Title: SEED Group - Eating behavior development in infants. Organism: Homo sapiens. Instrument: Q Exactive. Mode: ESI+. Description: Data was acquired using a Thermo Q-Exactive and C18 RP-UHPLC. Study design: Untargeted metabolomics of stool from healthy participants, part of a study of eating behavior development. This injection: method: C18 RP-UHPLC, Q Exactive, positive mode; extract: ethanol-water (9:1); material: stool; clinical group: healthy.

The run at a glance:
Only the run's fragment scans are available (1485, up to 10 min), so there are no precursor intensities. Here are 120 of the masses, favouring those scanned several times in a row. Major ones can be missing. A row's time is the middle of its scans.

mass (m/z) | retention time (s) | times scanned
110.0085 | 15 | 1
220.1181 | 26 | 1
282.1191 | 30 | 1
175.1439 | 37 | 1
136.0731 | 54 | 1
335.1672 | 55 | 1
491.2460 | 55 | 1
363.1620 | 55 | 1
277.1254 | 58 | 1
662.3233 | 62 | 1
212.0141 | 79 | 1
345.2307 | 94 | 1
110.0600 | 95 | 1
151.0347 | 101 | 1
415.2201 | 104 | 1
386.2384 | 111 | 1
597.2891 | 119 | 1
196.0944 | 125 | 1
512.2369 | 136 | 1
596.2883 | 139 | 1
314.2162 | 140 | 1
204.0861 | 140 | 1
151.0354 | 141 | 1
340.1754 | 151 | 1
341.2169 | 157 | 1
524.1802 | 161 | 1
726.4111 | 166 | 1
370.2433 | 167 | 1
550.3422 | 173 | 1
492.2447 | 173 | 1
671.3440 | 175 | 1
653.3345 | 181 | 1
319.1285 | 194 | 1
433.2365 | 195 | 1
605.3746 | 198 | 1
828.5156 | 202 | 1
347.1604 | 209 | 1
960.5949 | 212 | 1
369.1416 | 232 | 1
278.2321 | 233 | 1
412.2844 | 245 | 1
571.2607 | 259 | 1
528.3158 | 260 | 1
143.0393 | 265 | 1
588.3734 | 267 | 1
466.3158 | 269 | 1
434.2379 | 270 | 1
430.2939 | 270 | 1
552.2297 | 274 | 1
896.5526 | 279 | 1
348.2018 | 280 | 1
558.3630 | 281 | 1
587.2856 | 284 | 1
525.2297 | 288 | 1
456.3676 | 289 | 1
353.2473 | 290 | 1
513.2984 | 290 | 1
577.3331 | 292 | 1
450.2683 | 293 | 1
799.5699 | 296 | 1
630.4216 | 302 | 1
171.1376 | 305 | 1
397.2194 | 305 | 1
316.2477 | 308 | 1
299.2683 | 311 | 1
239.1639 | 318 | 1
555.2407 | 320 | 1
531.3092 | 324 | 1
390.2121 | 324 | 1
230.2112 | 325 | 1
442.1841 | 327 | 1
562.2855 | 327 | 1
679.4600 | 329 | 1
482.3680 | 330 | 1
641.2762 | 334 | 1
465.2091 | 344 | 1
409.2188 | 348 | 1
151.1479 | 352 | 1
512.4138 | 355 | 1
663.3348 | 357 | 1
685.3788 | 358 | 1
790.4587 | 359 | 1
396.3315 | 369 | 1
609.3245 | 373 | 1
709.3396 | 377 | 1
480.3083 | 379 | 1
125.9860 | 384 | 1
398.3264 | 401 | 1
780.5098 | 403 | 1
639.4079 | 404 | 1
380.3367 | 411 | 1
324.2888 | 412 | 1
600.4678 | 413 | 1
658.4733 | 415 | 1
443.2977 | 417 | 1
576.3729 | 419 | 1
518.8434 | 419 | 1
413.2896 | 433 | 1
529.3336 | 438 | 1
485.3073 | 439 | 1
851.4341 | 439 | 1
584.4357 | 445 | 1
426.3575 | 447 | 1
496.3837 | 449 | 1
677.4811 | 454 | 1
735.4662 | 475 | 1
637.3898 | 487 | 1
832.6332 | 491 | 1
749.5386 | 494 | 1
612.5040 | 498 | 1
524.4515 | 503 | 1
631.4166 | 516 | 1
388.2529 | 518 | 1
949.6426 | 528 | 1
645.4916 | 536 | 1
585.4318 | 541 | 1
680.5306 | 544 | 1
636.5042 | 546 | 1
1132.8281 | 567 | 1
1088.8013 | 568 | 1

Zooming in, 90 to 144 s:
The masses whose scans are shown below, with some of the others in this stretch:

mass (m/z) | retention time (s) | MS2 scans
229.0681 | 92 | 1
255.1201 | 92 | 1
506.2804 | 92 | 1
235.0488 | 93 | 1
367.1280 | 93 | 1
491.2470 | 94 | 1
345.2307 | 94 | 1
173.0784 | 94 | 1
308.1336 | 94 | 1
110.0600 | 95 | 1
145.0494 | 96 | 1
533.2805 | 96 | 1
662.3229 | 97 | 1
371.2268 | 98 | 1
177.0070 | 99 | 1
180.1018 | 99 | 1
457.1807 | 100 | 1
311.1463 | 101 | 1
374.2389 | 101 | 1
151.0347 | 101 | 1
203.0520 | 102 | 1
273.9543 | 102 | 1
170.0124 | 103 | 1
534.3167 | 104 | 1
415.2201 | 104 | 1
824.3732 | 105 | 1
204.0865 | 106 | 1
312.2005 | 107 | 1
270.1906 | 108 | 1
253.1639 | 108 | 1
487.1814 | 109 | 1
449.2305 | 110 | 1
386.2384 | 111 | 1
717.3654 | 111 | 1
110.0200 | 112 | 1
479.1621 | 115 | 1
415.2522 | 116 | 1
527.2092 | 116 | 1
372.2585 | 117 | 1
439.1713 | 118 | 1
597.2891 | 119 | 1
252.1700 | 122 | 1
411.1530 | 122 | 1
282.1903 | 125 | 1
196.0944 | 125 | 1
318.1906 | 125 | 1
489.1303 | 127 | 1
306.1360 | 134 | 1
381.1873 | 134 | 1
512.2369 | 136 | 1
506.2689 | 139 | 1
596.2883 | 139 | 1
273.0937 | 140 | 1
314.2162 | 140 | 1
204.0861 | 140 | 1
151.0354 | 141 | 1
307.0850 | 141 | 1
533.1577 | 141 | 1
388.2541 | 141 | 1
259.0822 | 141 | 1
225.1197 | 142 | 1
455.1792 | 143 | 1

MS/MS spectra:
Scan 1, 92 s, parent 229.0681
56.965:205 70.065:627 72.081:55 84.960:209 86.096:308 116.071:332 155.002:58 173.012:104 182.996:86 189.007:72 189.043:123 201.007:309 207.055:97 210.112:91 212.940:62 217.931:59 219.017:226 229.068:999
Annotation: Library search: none. No formula scored well. Low-mass fragments fit 70.065 C4H8N+.

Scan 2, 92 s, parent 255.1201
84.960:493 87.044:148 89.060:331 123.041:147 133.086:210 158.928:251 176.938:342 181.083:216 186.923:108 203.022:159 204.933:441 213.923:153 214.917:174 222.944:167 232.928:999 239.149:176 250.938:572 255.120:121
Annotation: Likely inorganic or metal-containing ion.

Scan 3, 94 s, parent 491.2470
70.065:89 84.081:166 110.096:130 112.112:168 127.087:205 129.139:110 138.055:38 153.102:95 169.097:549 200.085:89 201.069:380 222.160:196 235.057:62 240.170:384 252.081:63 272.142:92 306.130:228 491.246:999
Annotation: Best ion formula, uncertain: C22H36N4NaO7+. Another ion of the same compound would help confirm this.

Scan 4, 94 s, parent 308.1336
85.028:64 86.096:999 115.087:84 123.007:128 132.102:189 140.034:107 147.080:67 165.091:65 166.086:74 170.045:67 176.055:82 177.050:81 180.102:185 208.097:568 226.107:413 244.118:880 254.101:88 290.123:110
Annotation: Likely formula C12H21NO8 ([M+H]+, ion C12H22NO8+). Class: Carboxylic acids and derivatives.

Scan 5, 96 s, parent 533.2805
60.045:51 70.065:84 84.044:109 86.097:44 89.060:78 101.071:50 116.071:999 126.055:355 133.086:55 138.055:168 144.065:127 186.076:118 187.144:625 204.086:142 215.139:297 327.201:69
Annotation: Likely formula C23H40N4O10 ([M+H]+, ion C23H41N4O10+). Class: Carboxylic acids and derivatives.

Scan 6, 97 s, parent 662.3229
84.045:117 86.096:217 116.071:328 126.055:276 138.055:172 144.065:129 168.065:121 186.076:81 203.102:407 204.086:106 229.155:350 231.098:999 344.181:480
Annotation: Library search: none. No formula scored well. Low-mass fragments fit 144.065 C6H10NO3+, 138.055 C7H8NO2+, 126.055 C6H8NO2+, 116.071 C5H10NO2+, 86.096 C5H12N+.

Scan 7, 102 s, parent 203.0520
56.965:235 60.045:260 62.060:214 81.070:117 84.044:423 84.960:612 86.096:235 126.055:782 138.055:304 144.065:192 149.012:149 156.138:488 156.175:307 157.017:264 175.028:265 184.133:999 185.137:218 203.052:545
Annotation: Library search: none. No formula scored well. Low-mass fragments fit 138.055 C7H8NO2+, 126.055 C6H8NO2+, 84.044 C4H6NO+.

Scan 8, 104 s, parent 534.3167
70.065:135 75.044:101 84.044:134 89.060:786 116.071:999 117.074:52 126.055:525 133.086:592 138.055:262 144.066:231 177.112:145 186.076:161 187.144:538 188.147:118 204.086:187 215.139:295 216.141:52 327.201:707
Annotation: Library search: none. Tentative formulas, best first: C28H44N3O7+ 0.60. Top candidate: [M+H]+ of C28H43N3O7. Low-mass fragments fit 144.066 C6H10NO3+, 138.055 C7H8NO2+, 126.055 C6H8NO2+, 116.071 C5H10NO2+, 89.060 C4H9O2+.

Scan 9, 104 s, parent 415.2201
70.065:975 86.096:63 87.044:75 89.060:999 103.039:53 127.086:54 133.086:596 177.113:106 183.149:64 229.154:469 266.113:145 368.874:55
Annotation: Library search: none. No formula scored well. Low-mass fragments fit 127.086 C6H11N2O+, 89.060 C4H9O2+, 87.044 C4H7O2+, 86.096 C5H12N+, 70.065 C4H8N+.

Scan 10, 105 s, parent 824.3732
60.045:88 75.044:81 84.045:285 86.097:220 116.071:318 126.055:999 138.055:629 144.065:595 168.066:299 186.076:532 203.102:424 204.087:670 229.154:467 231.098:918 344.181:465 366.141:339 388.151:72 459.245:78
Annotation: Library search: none. No formula scored well. Low-mass fragments fit 168.066 C8H10NO3+, 144.065 C6H10NO3+, 138.055 C7H8NO2+, 126.055 C6H8NO2+, 116.071 C5H10NO2+.

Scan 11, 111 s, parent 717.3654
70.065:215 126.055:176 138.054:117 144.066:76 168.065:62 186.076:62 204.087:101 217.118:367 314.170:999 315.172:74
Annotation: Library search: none. No formula scored well. Low-mass fragments fit 144.066 C6H10NO3+, 126.055 C6H8NO2+, 70.065 C4H8N+.

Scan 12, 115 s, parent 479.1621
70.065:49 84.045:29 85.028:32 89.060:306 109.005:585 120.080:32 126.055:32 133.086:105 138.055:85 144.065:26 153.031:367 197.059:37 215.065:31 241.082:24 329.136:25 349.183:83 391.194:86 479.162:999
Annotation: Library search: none. No formula scored well. Low-mass fragments fit 138.055 C7H8NO2+, 126.055 C6H8NO2+, 89.060 C4H9O2+, 85.028 C4H5O2+, 70.065 C4H8N+.

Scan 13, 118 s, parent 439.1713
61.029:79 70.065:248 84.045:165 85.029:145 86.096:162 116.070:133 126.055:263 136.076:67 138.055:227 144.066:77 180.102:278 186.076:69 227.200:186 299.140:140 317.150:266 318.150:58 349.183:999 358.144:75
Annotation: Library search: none. Tentative formulas, best first: C21H31N2O4S2+ 0.24. Low-mass fragments fit 138.055 C7H8NO2+, 126.055 C6H8NO2+, 86.096 C5H12N+, 84.045 C4H6NO+, 70.065 C4H8N+.

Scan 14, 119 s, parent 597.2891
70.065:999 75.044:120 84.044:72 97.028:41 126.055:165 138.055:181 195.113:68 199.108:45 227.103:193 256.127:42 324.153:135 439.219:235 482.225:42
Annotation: Likely formula C26H40N6O10 ([M+H]+, ion C26H41N6O10+).

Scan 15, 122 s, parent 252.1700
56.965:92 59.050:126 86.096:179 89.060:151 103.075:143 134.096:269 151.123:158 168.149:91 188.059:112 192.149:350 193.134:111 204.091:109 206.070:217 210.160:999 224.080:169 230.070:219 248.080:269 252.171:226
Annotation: Best ion formula, uncertain: C13H22N3O2+.

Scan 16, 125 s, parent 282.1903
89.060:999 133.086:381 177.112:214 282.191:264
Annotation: Composition C12H28NO6+; not identified further. Class: Organooxygen compounds.

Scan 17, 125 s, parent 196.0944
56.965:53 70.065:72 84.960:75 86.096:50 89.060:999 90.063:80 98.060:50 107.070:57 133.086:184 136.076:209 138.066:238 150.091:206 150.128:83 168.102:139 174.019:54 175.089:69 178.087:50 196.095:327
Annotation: Likely formula C8H15NO3 ([M+Na]+, ion C8H15NNaO3+). Class: Carboxylic acids and derivatives. Another ion of the same compound would help confirm this.

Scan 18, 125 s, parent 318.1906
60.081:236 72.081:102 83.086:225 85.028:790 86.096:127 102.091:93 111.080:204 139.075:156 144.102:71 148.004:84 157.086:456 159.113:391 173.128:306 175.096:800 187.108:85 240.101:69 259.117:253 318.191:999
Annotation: Peaks explained: 175.096 C8H15O4+, 157.086 C8H13O3+, 85.028 C4H5O2+. Lipid: CAR 8:1;O2 (C15H27NO6, [M+H]+).

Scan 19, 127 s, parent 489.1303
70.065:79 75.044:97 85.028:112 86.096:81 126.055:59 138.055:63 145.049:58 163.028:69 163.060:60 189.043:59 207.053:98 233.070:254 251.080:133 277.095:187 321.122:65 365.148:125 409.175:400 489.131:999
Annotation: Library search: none. No formula scored well. Precursor loses SO3 to 409.175. Low-mass fragments fit 138.055 C7H8NO2+, 86.096 C5H12N+, 85.028 C4H5O2+, 75.044 C3H7O2+, 70.065 C4H8N+.

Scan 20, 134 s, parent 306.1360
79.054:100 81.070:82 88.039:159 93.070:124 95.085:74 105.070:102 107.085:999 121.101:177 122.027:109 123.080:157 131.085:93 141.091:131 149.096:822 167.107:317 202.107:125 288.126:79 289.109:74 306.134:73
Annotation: Likely formula C13H23NO5S ([M+H]+, ion C13H24NO5S+).

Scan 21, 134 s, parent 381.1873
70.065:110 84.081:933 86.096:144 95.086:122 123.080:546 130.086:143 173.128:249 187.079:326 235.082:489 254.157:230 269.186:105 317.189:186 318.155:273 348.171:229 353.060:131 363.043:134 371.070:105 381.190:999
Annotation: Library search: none. Tentative formulas, best first: C16H33N2O4S2+ 0.40. Low-mass fragments fit 173.128 C8H17N2O2+, 130.086 C6H12NO2+, 123.080 C8H11O+, 86.096 C5H12N+, 84.081 C5H10N+.

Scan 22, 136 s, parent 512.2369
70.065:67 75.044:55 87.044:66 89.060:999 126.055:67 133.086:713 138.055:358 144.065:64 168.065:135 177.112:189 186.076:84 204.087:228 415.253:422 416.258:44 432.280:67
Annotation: Composition C18H42NO13S+; not identified further. Class: Organic sulfuric acids and derivatives.

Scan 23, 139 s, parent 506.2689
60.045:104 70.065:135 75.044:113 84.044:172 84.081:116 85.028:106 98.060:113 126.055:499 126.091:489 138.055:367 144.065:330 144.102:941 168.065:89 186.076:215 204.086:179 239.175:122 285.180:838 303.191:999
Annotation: Best ion formula, uncertain: C22H40N3O10+.

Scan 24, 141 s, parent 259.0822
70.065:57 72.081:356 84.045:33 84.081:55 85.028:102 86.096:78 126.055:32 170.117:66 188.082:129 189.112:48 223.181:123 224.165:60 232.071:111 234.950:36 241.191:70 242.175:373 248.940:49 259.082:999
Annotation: Best ion formula, uncertain: C12H11N4O3+. A better scan would help confirm this.

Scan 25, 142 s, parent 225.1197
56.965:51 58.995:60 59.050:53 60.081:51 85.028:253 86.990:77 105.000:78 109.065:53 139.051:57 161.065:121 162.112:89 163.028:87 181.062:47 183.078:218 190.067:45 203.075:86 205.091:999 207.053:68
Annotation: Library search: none. No formula scored well. Low-mass fragments fit 162.112 C7H16NO3+, 85.028 C4H5O2+, 60.081 C3H10N+, 59.050 C3H7O+.

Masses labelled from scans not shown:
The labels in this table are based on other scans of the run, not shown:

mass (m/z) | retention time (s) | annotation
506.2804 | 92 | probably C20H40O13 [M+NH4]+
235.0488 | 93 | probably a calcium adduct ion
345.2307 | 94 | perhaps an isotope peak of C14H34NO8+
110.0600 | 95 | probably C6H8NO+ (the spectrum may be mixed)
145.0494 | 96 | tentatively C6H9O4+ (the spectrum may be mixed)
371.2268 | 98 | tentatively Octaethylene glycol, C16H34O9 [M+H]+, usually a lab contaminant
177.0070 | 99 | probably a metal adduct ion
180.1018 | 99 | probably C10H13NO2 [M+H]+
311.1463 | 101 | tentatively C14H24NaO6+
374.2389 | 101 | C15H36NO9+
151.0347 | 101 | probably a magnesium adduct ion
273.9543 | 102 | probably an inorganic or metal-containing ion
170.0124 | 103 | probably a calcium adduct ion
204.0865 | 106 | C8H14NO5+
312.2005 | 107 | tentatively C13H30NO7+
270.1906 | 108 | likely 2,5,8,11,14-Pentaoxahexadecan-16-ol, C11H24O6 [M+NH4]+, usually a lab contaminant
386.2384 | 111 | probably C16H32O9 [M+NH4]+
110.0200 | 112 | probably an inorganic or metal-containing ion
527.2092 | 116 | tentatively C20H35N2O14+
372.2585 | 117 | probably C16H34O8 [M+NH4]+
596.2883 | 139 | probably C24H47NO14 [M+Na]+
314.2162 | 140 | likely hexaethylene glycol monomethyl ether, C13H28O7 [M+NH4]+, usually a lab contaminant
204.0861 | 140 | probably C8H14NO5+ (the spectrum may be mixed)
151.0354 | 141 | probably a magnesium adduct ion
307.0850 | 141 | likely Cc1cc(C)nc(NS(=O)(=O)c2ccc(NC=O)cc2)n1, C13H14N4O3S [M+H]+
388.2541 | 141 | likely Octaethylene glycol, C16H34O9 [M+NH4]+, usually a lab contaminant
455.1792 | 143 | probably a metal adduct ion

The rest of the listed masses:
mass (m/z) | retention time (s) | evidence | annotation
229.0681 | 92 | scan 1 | unknown
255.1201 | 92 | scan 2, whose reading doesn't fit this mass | unknown
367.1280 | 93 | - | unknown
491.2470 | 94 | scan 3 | tentatively C22H36N4NaO7+
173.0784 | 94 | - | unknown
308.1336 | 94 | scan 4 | probably C12H21NO8 [M+H]+
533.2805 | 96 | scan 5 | probably C23H40N4O10 [M+H]+
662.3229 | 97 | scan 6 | unknown
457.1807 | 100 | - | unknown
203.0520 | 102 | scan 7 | unknown
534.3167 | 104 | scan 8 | unknown
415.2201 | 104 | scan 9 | unknown
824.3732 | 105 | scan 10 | unknown
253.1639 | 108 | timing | probably [M+H]+ of the molecule that gives 270.1906 (likely 2,5,8,11,14-Pentaoxahexadecan-16-ol), usually a lab contaminant
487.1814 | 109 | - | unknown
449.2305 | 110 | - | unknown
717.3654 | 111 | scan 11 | unknown
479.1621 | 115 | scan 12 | unknown
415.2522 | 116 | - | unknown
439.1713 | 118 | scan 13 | unknown
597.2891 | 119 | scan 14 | probably C26H40N6O10 [M+H]+
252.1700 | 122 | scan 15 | tentatively C13H22N3O2+
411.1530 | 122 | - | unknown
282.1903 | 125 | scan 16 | C12H28NO6+
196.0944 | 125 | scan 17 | probably C8H15NO3 [M+Na]+
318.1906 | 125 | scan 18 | CAR 8:1;O2, C15H27NO6 [M+H]+
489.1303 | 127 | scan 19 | unknown
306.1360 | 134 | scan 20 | probably C13H23NO5S [M+H]+
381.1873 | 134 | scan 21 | unknown
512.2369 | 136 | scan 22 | C18H42NO13S+
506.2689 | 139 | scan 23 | tentatively C22H40N3O10+
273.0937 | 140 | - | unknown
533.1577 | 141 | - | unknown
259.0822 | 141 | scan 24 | tentatively C12H11N4O3+
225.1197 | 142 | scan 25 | unknown

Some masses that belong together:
- At 108 s, 2 masses probably come from one molecule, likely 2,5,8,11,14-Pentaoxahexadecan-16-ol (C11H24O6), usually a lab contaminant: 270.1906 [M+NH4]+ and 253.1639 [M+H]+.